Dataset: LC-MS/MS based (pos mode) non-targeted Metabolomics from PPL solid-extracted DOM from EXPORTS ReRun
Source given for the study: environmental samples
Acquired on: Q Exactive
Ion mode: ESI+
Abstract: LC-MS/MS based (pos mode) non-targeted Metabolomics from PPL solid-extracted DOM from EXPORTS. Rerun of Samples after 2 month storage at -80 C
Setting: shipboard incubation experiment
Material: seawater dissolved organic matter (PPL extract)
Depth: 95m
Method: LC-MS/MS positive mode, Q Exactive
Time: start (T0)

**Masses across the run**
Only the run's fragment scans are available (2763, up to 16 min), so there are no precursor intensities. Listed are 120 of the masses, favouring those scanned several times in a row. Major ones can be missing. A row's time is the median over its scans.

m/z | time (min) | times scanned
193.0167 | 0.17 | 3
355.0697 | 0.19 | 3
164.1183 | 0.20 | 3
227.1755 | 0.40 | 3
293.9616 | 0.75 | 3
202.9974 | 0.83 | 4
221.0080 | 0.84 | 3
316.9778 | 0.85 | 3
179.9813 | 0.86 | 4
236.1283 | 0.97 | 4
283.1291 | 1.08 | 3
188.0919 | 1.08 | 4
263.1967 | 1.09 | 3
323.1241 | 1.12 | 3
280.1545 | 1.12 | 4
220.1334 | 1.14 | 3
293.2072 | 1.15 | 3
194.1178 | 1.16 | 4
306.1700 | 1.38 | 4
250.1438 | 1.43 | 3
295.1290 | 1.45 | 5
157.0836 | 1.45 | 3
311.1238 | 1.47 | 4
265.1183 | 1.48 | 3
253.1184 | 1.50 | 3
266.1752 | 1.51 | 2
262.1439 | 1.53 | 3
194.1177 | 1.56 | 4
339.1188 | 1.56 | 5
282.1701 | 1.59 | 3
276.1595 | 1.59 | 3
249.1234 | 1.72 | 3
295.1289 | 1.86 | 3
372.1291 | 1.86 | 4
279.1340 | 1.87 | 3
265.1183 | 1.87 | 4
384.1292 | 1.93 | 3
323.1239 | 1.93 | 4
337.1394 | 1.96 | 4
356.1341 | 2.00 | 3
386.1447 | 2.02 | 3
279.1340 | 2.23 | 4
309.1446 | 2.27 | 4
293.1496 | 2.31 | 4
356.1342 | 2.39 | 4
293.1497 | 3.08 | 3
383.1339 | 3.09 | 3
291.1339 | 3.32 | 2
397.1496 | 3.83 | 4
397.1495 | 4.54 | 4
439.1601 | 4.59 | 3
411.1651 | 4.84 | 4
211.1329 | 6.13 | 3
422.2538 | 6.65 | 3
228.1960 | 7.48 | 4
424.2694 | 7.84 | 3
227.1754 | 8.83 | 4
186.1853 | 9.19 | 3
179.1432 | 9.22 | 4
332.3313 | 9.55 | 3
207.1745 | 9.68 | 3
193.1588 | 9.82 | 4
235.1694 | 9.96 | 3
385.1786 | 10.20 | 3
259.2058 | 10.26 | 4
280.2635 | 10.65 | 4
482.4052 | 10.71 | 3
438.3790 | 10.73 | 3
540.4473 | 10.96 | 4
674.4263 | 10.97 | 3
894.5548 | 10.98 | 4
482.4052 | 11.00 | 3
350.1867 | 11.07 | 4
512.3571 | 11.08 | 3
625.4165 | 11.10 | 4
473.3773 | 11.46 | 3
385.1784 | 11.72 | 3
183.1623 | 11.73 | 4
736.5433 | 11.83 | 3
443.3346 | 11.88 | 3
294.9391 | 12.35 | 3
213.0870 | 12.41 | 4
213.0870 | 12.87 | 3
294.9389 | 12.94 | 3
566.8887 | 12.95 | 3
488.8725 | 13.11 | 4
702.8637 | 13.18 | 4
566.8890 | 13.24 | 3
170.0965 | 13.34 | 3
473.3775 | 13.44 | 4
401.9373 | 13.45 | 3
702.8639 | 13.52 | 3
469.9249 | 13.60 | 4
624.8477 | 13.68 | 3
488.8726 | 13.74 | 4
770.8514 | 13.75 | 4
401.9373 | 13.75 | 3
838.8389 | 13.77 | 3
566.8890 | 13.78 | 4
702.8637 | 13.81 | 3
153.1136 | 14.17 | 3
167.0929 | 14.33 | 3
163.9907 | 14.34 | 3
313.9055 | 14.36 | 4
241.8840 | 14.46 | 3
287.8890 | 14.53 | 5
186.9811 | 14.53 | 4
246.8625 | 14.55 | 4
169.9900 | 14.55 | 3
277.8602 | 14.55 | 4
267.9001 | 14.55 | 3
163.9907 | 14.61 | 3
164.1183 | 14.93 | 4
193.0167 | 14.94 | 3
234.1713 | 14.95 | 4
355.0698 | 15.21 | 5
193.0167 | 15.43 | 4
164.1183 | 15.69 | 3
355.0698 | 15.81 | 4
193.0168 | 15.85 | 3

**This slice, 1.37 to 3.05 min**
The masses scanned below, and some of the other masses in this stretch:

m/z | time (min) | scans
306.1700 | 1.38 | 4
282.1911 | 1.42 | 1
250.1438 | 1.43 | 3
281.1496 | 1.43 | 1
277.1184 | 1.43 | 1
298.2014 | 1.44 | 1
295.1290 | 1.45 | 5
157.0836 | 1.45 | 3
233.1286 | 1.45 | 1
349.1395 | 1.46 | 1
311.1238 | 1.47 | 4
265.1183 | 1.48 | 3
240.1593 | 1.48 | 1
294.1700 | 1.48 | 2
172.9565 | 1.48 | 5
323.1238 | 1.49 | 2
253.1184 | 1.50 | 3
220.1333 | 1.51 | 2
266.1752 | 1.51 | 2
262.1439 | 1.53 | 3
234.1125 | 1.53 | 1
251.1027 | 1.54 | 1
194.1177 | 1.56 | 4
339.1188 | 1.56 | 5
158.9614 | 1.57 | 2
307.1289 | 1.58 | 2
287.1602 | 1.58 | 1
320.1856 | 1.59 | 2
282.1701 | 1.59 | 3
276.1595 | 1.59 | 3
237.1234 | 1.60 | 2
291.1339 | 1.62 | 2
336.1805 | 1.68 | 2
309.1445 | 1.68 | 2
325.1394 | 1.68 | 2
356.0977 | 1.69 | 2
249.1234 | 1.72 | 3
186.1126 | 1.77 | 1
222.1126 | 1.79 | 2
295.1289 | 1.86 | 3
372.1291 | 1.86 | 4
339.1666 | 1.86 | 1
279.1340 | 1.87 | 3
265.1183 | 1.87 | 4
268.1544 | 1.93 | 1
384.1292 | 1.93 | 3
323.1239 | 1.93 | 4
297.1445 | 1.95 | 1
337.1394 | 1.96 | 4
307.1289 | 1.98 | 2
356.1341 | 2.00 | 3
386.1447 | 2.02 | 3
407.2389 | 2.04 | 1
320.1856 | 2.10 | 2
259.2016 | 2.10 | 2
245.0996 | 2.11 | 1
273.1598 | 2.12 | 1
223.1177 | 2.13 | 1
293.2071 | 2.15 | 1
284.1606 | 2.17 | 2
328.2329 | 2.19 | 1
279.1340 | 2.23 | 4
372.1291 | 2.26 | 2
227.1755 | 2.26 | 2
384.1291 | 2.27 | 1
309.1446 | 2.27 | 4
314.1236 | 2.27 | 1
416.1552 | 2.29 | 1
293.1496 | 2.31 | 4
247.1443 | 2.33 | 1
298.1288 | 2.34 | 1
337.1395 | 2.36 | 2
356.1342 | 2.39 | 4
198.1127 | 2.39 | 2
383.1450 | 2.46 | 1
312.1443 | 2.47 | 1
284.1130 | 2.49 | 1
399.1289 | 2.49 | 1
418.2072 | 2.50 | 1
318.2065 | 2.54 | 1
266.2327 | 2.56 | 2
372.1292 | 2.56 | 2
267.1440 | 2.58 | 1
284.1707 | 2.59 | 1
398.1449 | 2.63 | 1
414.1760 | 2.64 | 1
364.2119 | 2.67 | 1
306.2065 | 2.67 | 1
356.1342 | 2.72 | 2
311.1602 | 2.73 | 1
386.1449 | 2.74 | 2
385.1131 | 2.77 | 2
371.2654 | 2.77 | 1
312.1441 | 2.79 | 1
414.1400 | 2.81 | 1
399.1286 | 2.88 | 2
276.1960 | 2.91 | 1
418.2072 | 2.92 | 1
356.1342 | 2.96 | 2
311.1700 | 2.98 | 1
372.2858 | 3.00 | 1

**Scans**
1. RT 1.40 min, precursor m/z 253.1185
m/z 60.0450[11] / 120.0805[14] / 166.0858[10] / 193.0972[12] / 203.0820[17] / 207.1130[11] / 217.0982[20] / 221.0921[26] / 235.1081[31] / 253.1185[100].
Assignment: Ion formula C12H17N2O4+; adduct and structure open.
Peaks: 253.1185 precursor; 235.1081 C12H15N2O3+ (H2O lost); 221.0921 C11H13N2O3+ (CH4O lost); 217.0982 C12H13N2O2+ (2 H2O lost); 207.1130 C11H15N2O2+ (CH2O2 lost); 203.0820 C11H11N2O2+; 193.0972 C10H13N2O2+ (C2H4O2 lost); 166.0858 C9H12NO2+ (C3H5NO2 lost); 120.0805 C8H10N+ (C4H7NO4 lost); 60.0450 C2H6NO+ (C10H11NO3 lost)

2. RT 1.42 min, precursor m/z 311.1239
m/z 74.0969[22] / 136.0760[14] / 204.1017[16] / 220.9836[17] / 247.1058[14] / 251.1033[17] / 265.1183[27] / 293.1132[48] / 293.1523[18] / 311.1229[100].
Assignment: [M+H]+ of C14H18N2O6; best candidate, uncertain: NC(=O)CCC(NC(Cc1ccc(O)cc1)C(=O)O)C(=O)O.
Peaks: 311.1229 precursor; 293.1132 C14H17N2O5+ (H2O lost); 265.1183 C13H17N2O4+ (CH2O2 lost); 251.1033 C12H15N2O4+ (C2H4O2 lost); 204.1017 C12H14NO2+ (C2H5NO4 lost); 136.0760 C8H10NO+ (C6H9NO5 lost); 74.0969 C4H12N+
Chance of each structure for C14H18N2O6 [M+H]+: NC(=O)CCC(NC(Cc1ccc(O)cc1)C(=O)O)C(=O)O (0.50); Glutamyltyrosine, NC(CCC(=O)NC(Cc1ccc(O)cc1)C(=O)O)C(=O)O (0.07); NC(CCC(=O)O)C(=O)C(N)(Cc1ccc(O)cc1)C(=O)O (0.03); something else (0.40)

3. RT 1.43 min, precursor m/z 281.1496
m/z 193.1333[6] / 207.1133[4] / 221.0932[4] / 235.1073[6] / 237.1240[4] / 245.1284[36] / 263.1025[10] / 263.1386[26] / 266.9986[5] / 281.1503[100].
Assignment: Ion formula C14H21N2O4+; adduct and structure open. A better scan would help confirm this.
Peaks: 281.1503 precursor; 245.1284 C14H17N2O2+ (2 H2O lost); 237.1240 C12H17N2O3+ (C2H4O lost); 221.0932 C11H13N2O3+ (C3H8O lost); 207.1133 C11H15N2O2+ (C3H6O2 lost); 193.1333 C11H17N2O+ (C3H4O3 lost)

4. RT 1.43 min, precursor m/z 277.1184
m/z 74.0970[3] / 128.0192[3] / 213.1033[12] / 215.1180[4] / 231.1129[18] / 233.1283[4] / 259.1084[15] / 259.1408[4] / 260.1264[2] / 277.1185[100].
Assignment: Ion formula C14H17N2O4+; adduct and structure open.
Peaks: 277.1185 precursor; 259.1084 C14H15N2O3+ (H2O lost); 233.1283 C13H17N2O2+ (CO2 lost); 231.1129 C13H15N2O2+ (CH2O2 lost); 215.1180 C13H15N2O+ (CH2O3 lost); 213.1033 C13H13N2O+ (CH2O2 + H2O lost); 74.0970 C4H12N+

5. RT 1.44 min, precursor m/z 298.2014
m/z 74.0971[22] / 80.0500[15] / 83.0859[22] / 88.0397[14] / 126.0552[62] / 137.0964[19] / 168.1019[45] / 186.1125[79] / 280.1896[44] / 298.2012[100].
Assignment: Ion formula C16H28NO4+; adduct and structure open.
Peaks: 298.2012 precursor; 186.1125 C9H16NO3+ (C7H12O lost); 168.1019 C9H14NO2+ (C7H14O2 lost); 137.0964 C9H13O+ (C7H15NO3 lost); 126.0552 C6H8NO2+ (C10H20O2 lost); 88.0397 C3H6NO2+; 83.0859 C6H11+; 80.0500 C5H6N+; 74.0971 C4H12N+

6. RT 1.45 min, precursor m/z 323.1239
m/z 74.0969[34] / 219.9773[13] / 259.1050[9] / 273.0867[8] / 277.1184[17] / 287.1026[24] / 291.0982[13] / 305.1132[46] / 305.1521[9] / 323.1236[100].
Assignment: Ion formula probably C15H19N2O6+.
Peaks: 323.1236 precursor; 305.1132 C15H17N2O5+ (H2O lost); 291.0982 C14H15N2O5+ (CH4O lost); 287.1026 C15H15N2O4+ (2 H2O lost); 277.1184 C14H17N2O4+ (CH2O2 lost); 273.0867 C14H13N2O4+; 259.1050 C11H17NO6+•; 74.0969 C4H12N+

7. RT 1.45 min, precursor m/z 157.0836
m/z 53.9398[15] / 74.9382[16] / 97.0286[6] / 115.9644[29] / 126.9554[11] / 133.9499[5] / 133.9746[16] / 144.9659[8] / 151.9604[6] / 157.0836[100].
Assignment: Fragments with one fitting formula: 97.0286 C5H5O2+.

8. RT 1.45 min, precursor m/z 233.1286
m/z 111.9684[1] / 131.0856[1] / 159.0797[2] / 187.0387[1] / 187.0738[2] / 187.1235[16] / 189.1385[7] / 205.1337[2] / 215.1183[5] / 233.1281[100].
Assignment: Ion formula C13H17N2O2+; adduct and structure open.
Peaks: 233.1281 precursor; 215.1183 C13H15N2O+ (H2O lost); 205.1337 C12H17N2O+ (CO lost); 189.1385 C12H17N2+ (CO2 lost); 187.1235 C12H15N2+ (CH2O2 lost); 131.0856 C10H11+ (C3H6N2O2 lost)

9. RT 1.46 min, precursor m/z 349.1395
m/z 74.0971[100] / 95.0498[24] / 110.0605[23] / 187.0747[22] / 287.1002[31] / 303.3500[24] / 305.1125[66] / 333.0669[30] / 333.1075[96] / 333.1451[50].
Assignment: Fragments with one fitting formula: 110.0605 C6H8NO+, 95.0498 C6H7O+.

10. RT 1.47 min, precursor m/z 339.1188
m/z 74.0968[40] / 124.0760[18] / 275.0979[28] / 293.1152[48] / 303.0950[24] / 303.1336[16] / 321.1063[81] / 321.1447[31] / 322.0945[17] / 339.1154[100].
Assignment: Fragments with one fitting formula: 124.0760 C7H10NO+, 74.0968 C4H12N+.

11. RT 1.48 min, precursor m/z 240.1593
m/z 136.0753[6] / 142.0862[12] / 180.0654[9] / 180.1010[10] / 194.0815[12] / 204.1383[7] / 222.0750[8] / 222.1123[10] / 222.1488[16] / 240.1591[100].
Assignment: Ion formula C13H22NO3+; adduct and structure open.
Peaks: 240.1591 precursor; 222.1488 C13H20NO2+ (H2O lost); 204.1383 C13H18NO+ (2 H2O lost); 142.0862 C7H12NO2+ (C6H10O lost); 136.0753 C8H10NO+ (C5H12O2 lost)

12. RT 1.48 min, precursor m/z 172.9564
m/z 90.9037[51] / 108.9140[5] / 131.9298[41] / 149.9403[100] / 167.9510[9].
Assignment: Likely inorganic or metal-containing ion.

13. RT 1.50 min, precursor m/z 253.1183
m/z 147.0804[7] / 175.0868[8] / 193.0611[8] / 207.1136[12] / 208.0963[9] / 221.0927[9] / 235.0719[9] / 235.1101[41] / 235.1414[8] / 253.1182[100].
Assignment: Likely formula C12H16N2O4 ([M+H]+, ion C12H17N2O4+).
Peaks: 253.1182 precursor; 221.0927 C11H13N2O3+ (CH4O lost); 207.1136 C11H15N2O2+ (CH2O2 lost); 193.0611 C9H9N2O3+ (C3H8O lost); 175.0868 C10H11N2O+ (C2H6O3 lost); 147.0804 C10H11O+ (C2H6N2O3 lost)
Chance of each structure for C12H16N2O4 [M+H]+: 3-ethyl-2,5-pyrazinedipropanoic acid, CCc1nc(CCC(=O)O)cnc1CCC(=O)O (0.18); something else (0.82)

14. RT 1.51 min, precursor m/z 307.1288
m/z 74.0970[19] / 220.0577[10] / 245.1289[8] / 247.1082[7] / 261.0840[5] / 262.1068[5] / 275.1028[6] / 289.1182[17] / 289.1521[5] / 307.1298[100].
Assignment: Likely formula C15H18N2O5 ([M+H]+, ion C15H19N2O5+).
Peaks: 307.1298 precursor; 289.1182 C15H17N2O4+ (H2O lost); 275.1028 C14H15N2O4+ (CH4O lost); 247.1082 C13H15N2O3+ (C2H4O2 lost); 245.1289 C14H17N2O2+ (CH2O3 lost); 74.0970 C4H12N+

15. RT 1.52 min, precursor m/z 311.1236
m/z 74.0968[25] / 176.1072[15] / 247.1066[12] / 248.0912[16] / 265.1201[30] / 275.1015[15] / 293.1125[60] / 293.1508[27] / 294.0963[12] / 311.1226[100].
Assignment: Ion formula probably C14H19N2O6+.

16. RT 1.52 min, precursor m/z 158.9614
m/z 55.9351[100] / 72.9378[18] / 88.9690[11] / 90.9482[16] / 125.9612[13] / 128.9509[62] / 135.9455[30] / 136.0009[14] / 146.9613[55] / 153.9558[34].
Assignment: Likely salt cluster ion.

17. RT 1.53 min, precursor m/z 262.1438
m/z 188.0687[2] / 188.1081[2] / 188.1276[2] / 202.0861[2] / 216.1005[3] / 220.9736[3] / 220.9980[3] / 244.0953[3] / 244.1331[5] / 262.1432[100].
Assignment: Likely formula C15H19NO3 ([M+H]+, ion C15H20NO3+).

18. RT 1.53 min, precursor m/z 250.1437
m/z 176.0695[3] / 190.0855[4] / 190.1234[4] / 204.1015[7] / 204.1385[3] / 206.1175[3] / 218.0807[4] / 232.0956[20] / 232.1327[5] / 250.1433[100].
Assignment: Ion formula probably C14H20NO3+.

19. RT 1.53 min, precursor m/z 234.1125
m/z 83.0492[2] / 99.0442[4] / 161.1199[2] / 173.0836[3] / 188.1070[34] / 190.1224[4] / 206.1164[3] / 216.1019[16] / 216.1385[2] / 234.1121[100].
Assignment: Ion formula C13H16NO3+; adduct and structure open.
Peaks: 234.1121 precursor; 216.1019 C13H14NO2+ (H2O lost); 190.1224 C12H16NO+ (CO2 lost); 188.1070 C12H14NO+ (CH2O2 lost); 99.0442 C5H7O2+ (C8H9NO lost); 83.0492 C5H7O+ (C8H9NO2 lost)

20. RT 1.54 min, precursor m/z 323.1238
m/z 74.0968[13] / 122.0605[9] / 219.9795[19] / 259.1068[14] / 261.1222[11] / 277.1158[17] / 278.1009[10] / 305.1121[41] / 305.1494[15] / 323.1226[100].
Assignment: Fragments with one fitting formula: 122.0605 C7H8NO+, 74.0968 C4H12N+.

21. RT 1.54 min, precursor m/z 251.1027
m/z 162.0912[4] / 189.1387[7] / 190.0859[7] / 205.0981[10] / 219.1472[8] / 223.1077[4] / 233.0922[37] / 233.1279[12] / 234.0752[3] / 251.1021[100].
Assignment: Ion formula C12H15N2O4+; adduct and structure open.
Peaks: 251.1021 precursor; 233.0922 C12H13N2O3+ (H2O lost); 223.1077 C11H15N2O3+ (CO lost); 205.0981 C11H13N2O2+ (CH2O2 lost); 190.0859 C11H12NO2+ (CH3NO2 lost); 162.0912 C10H12NO+ (C2H3NO3 lost)

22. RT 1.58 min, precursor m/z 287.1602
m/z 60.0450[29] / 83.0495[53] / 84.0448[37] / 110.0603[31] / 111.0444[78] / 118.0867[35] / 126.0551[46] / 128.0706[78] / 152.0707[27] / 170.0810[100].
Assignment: Ion formula C13H23N2O5+; adduct and structure open.
Peaks: 170.0810 C8H12NO3+ (C5H11NO2 lost); 152.0707 C8H10NO2+ (C5H13NO3 lost); 128.0706 C6H10NO2+ (C7H13NO3 lost); 126.0551 C6H8NO2+ (C7H15NO3 lost); 118.0867 C5H12NO2+ (C8H11NO3 lost); 111.0444 C6H7O2+ (C7H16N2O3 lost); 110.0603 C6H8NO+ (C7H15NO4 lost); 84.0448 C4H6NO+; 83.0495 C5H7O+; 60.0450 C2H6NO+

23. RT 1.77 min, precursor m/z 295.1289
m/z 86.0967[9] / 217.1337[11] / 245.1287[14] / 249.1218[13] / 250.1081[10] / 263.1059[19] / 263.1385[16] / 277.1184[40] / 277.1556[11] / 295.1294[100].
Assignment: Ion formula C14H19N2O5+; adduct and structure open.
Peaks: 295.1294 precursor; 277.1184 C14H17N2O4+ (H2O lost); 250.1081 C13H16NO4+ (CH3NO lost); 217.1337 C13H17N2O+ (CH2O4 lost); 86.0967 C5H12N+

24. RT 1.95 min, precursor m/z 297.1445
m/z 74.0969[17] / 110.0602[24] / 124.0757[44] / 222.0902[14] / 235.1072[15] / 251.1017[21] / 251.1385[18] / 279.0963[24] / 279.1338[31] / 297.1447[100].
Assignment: Ion formula C14H21N2O5+; adduct and structure open.
Peaks: 297.1447 precursor; 279.1338 C14H19N2O4+ (H2O lost); 222.0902 C12H14O4+•; 124.0757 C7H10NO+ (C7H11NO4 lost); 110.0602 C6H8NO+ (C8H13NO4 lost); 74.0969 C4H12N+

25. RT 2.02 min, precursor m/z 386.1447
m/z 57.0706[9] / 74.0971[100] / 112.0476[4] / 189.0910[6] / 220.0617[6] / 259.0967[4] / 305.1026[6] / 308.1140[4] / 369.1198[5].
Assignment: Ion formula probably C17H24NO9+. This ion alone may not settle the call.
Peaks: 369.1198 C17H21O9+ (NH3 lost); 308.1140 C15H18NO6+ (C2H6O3 lost); 305.1026 C16H17O6+; 259.0967 C15H15O4+; 220.0617 C11H10NO4+ (C6H14O5 lost); 189.0910 C12H13O2+ (C5H11NO7 lost); 74.0971 C4H12N+; 57.0706 C4H9+

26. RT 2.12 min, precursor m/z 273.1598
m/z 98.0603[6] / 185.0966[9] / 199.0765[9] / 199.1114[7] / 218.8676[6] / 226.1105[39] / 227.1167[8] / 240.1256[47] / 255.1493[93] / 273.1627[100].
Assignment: Losses from the precursor: H2O to 255.1493. Tentative formulas, best first: C16H21N2O2+, score 0.96. Top candidate: [M+H]+ of C16H20N2O2. Assuming C16H21N2O2+: assigned ions: 255.1493 C16H19N2O+, 199.1114 C14H15O+, 199.0765 C13H11O2+, 185.0966 C13H13O+, 98.0603 C5H8NO+.

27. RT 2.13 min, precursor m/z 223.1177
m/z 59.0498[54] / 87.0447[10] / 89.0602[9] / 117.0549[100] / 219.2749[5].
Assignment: Likely formula C9H18O6 ([M+H]+, ion C9H19O6+).
Peaks: 117.0549 C5H9O3+ (C4H10O3 lost); 89.0602 C4H9O2+ (C5H10O4 lost); 87.0447 C4H7O2+ (C5H12O4 lost); 59.0498 C3H7O+ (C6H12O5 lost)
Chance of each structure for C9H18O6 [M+H]+: methyl 2-[2-[2-(2-hydroxyethoxy)ethoxy]ethoxy]acetate, COC(=O)COCCOCCOCCO (0.22); 2-[2-(2-hydroxyethoxy)ethoxy]ethyl 2-methoxyacetate, COCC(=O)OCCOCCOCCO (0.12); something else (0.66)

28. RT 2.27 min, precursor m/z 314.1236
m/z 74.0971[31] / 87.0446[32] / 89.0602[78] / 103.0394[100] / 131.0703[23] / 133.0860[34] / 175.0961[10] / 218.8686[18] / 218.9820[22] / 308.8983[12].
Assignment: Ion formula C14H20NO7+; adduct and structure open.
Peaks: 175.0961 C8H15O4+ (C6H5NO3 lost); 133.0860 C6H13O3+ (C8H7NO4 lost); 131.0703 C6H11O3+ (C8H9NO4 lost); 103.0394 C4H7O3+; 89.0602 C4H9O2+; 87.0446 C4H7O2+

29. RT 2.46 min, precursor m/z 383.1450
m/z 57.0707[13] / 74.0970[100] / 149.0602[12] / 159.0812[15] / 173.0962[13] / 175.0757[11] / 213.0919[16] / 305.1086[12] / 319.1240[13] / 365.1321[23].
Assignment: Ion formula probably C17H23N2O8+. This ion alone may not settle the call.
Peaks: 213.0919 C14H13O2+ (C3H10N2O6 lost); 175.0757 C11H11O2+; 173.0962 C12H13O+; 159.0812 C11H11O+; 149.0602 C9H9O2+; 74.0970 C4H12N+; 57.0707 C4H9+

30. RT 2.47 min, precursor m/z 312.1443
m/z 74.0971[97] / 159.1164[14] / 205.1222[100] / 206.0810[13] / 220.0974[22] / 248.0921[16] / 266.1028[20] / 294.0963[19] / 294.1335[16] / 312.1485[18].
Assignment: Ion formula C15H22NO6+; adduct and structure open.
Peaks: 312.1485 precursor; 294.1335 C15H20NO5+ (H2O lost); 266.1028 C13H16NO5+ (C2H6O lost); 248.0921 C13H14NO4+; 220.0974 C12H14NO3+ (C3H8O3 lost); 206.0810 C11H12NO3+ (C4H10O3 lost); 205.1222 C13H17O2+ (C2H5NO4 lost); 159.1164 C12H15+ (C3H7NO6 lost); 74.0971 C4H12N+
Chance of each structure for C15H21NO6 [M+H]+: Domoic acid, CC(=CC=CC(C)C(=O)O)C1CNC(C(=O)O)C1CC(=O)O (0.09); CC(C)CC(NC(Cc1ccc(O)c(O)c1)C(=O)O)C(=O)O (0.06); O=C(O)CC(C(=O)O)N(C(=O)C1CCCCC1)C(=O)C1CC1 (in silico) (0.03); something else (0.82)

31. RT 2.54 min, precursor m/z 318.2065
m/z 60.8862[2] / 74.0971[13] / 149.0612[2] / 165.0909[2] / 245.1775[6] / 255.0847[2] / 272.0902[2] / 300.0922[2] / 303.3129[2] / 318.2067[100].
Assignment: Ion formula C19H28NO3+; adduct and structure open.
Peaks: 318.2067 precursor; 245.1775 C16H23NO+•; 165.0909 C10H13O2+ (C9H15NO lost); 74.0971 C4H12N+

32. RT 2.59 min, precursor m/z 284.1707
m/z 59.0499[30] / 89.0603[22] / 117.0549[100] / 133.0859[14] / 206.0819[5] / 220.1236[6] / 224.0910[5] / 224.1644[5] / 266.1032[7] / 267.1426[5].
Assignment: Likely formula C11H22O7 ([M+NH4]+, ion C11H26NO7+). Class: Carboxylic acids and derivatives.
Peaks: 133.0859 C6H13O3+ (C5H13NO4 lost); 117.0549 C5H9O3+; 89.0603 C4H9O2+ (C7H17NO5 lost); 59.0499 C3H7O+
Chance of each structure for C11H22O7 [M+NH4]+: COC(=O)COCCOCCOCCOCCO (0.19); something else (0.81)

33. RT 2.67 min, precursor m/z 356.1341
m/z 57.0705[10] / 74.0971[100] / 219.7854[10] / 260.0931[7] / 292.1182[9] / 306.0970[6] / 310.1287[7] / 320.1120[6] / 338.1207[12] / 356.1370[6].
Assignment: Ion formula probably C16H22NO8+.
Peaks: 356.1370 precursor; 310.1287 C15H20NO6+ (CH2O2 lost); 306.0970 C15H16NO6+; 292.1182 C15H18NO5+ (CH2O2 + H2O lost); 260.0931 C14H14NO4+; 74.0971 C4H12N+; 57.0705 C4H9+

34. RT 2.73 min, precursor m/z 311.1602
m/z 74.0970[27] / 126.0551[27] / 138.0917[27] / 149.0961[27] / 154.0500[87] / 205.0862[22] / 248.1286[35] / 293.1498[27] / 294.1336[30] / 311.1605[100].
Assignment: Ion formula probably C15H23N2O5+.
Peaks: 311.1605 precursor; 294.1336 C15H20NO5+ (NH3 lost); 293.1498 C15H21N2O4+ (H2O lost); 248.1286 C14H18NO3+ (CH5NO2 lost); 205.0862 C12H13O3+ (C3H10N2O2 lost); 154.0500 C7H8NO3+ (C8H15NO2 lost); 149.0961 C10H13O+ (C5H10N2O4 lost); 138.0917 C8H12NO+ (C7H11NO4 lost); 126.0551 C6H8NO2+ (C9H15NO3 lost); 74.0970 C4H12N+

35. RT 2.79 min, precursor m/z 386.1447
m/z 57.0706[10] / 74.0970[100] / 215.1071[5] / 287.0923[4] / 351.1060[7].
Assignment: Ion formula C17H24NO9+; adduct and structure open. This ion alone may not settle the call.
Peaks: 287.0923 C16H15O5+; 215.1071 C14H15O2+ (C3H9NO7 lost); 57.0706 C4H9+

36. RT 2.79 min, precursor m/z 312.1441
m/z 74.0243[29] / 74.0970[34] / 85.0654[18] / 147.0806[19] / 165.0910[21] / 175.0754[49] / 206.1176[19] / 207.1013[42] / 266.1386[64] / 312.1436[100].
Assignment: Likely formula C15H21NO6 ([M+H]+, ion C15H22NO6+).
Peaks: 312.1436 precursor; 266.1386 C14H20NO4+ (CH2O2 lost); 207.1013 C12H15O3+ (C3H7NO3 lost); 206.1176 C12H16NO2+ (C3H6O4 lost); 175.0754 C11H11O2+ (C4H11NO4 lost); 165.0910 C10H13O2+ (C5H9NO4 lost); 147.0806 C10H11O+ (C5H11NO5 lost); 85.0654 C5H9O+; 74.0970 C4H12N+; 74.0243 C2H4NO2+
Chance of each structure for C15H21NO6 [M+H]+: Domoic acid, CC(=CC=CC(C)C(=O)O)C1CNC(C(=O)O)C1CC(=O)O (0.40); something else (0.60)

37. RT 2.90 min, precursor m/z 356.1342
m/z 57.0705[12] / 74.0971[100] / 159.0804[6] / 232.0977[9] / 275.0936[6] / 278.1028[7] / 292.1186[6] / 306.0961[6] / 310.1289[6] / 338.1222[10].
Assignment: Ion formula C16H22NO8+; adduct and structure open.
Peaks: 310.1289 C15H20NO6+ (CH2O2 lost); 292.1186 C15H18NO5+ (CH2O2 + H2O lost); 278.1028 C14H16NO5+ (C2H6O3 lost); 232.0977 C13H14NO3+ (C3H8O5 lost); 159.0804 C11H11O+ (C5H11NO7 lost); 74.0971 C4H12N+; 57.0705 C4H9+

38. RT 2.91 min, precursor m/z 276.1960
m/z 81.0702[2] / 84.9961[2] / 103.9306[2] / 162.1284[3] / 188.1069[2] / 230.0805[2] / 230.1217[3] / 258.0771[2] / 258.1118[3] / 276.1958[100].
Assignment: Likely formula C17H25NO2 ([M+H]+, ion C17H26NO2+).

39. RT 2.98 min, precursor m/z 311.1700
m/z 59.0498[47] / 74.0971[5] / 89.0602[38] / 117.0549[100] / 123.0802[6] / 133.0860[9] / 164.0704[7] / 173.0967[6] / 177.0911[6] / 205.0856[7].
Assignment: Likely formula C13H26O8 ([M+H]+, ion C13H27O8+).
Peaks: 177.0911 C11H13O2+; 133.0860 C6H13O3+ (C7H14O5 lost); 123.0802 C8H11O+; 117.0549 C5H9O3+ (C8H18O5 lost); 89.0602 C4H9O2+; 59.0498 C3H7O+
Chance of each structure for C13H26O8 [M+H]+: COC(=O)COCCOCCOCCOCCOCCO (0.15); something else (0.85)

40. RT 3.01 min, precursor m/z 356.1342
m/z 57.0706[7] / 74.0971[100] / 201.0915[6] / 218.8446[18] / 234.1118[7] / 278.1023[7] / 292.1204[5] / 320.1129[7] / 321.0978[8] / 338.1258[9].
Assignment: Ion formula C16H22NO8+; adduct and structure open.
Peaks: 321.0978 C16H17O7+ (H2O + NH3 lost); 320.1129 C16H18NO6+ (2 H2O lost); 278.1023 C14H16NO5+ (C2H6O3 lost); 201.0915 C13H13O2+ (C3H9NO6 lost); 74.0971 C4H12N+; 57.0706 C4H9+

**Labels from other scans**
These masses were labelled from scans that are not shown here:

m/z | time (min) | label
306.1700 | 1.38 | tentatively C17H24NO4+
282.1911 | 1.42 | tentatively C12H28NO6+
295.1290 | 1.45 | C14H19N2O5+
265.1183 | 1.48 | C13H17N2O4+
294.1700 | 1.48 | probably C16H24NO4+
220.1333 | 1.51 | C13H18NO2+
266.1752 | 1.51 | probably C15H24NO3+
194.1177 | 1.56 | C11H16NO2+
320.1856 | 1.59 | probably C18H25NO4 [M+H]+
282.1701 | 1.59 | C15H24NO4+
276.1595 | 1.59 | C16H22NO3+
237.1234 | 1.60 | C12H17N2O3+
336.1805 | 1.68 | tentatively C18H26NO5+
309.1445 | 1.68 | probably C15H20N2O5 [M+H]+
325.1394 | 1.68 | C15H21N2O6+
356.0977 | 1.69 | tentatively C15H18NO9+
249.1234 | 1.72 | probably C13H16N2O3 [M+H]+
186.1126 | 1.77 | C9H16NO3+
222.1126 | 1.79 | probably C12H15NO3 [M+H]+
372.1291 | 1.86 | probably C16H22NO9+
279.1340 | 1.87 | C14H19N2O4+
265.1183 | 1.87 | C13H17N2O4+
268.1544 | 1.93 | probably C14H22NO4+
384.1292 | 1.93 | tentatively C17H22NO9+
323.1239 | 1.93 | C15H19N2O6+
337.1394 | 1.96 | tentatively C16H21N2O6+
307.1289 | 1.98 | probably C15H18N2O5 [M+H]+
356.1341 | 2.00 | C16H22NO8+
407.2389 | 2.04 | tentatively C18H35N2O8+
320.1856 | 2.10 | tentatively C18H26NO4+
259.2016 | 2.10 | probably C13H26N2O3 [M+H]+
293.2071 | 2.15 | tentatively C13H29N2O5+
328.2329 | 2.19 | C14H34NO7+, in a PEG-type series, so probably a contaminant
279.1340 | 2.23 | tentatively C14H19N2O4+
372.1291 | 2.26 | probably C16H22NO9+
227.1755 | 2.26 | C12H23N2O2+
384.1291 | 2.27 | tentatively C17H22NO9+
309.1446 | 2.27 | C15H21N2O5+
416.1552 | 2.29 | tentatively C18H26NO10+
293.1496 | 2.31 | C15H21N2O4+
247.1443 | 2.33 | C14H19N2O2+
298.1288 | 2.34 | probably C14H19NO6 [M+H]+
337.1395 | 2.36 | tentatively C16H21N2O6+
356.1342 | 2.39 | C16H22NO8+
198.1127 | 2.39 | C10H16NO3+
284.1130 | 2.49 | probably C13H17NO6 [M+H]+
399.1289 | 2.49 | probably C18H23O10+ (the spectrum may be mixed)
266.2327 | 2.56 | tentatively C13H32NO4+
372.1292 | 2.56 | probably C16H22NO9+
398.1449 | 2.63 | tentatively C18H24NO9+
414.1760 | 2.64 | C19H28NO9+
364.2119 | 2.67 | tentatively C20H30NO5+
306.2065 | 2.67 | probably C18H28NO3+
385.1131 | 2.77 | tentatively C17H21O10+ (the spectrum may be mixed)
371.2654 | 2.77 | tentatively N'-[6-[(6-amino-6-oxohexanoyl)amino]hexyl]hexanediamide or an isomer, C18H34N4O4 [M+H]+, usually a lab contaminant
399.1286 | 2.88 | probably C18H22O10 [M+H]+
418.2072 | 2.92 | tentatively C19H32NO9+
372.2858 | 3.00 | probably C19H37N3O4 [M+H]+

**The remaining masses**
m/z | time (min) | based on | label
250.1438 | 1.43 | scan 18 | tentatively C14H20NO3+
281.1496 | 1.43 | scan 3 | probably C14H21N2O4+
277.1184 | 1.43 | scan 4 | C14H17N2O4+
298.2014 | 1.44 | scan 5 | C16H28NO4+
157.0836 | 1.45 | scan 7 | unlabelled
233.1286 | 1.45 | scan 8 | C13H17N2O2+
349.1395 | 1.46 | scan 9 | unlabelled
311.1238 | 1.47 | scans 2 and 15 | tentatively NC(=O)CCC(NC(Cc1ccc(O)cc1)C(=O)O)C(=O)O, C14H18N2O6 [M+H]+
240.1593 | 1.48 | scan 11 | C13H22NO3+
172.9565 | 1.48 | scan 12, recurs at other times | probably an inorganic or metal-containing ion (perhaps background, or a peak's tail)
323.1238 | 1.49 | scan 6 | tentatively C15H19N2O6+
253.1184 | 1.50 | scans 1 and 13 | probably C12H16N2O4 [M+H]+
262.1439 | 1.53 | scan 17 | probably C15H19NO3 [M+H]+
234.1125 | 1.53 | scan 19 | C13H16NO3+
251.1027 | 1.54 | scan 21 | C12H15N2O4+
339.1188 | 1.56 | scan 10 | unlabelled
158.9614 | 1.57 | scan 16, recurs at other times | probably a salt cluster ion (perhaps background, or a peak's tail)
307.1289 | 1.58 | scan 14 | probably C15H18N2O5 [M+H]+
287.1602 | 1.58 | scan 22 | C13H23N2O5+
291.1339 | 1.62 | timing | probably [M+H-H2O]+ of the molecule that gives 309.1445 (C15H20N2O5)
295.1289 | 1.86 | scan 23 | C14H19N2O5+
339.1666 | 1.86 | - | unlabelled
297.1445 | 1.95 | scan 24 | C14H21N2O5+
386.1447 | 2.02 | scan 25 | tentatively C17H24NO9+
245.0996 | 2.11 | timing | probably [M+Na]+ of the molecule that gives 223.1177 (C9H18O6)
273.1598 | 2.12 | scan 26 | unlabelled
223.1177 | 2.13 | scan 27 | probably C9H18O6 [M+H]+
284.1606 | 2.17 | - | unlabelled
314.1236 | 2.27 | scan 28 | C14H20NO7+
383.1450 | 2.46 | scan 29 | tentatively C17H23N2O8+
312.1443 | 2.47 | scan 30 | C15H22NO6+
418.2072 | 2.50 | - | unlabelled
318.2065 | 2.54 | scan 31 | C19H28NO3+
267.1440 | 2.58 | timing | probably [M+H]+ of the molecule that gives 284.1707 (C11H22O7)
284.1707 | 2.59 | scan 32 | probably C11H22O7 [M+NH4]+
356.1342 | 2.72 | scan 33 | tentatively C16H22NO8+
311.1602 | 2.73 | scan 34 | tentatively C15H23N2O5+
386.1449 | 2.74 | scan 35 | probably C17H24NO9+
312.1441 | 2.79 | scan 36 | probably C15H21NO6 [M+H]+
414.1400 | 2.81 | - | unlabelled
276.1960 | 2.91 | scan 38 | probably C17H25NO2 [M+H]+
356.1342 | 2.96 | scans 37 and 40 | C16H22NO8+
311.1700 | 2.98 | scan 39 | probably C13H26O8 [M+H]+

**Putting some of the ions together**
- At 1.68 min, 2 masses probably come from one molecule, C15H20N2O5: 309.1445 [M+H]+ and 291.1339 [M+H-H2O]+.
- At 2.13 min, 2 masses probably come from one molecule, C9H18O6: 223.1177 [M+H]+ and 245.0996 [M+Na]+.
- At 2.59 min, 2 masses probably come from one molecule, C11H22O7: 284.1707 [M+NH4]+ and 267.1440 [M+H]+.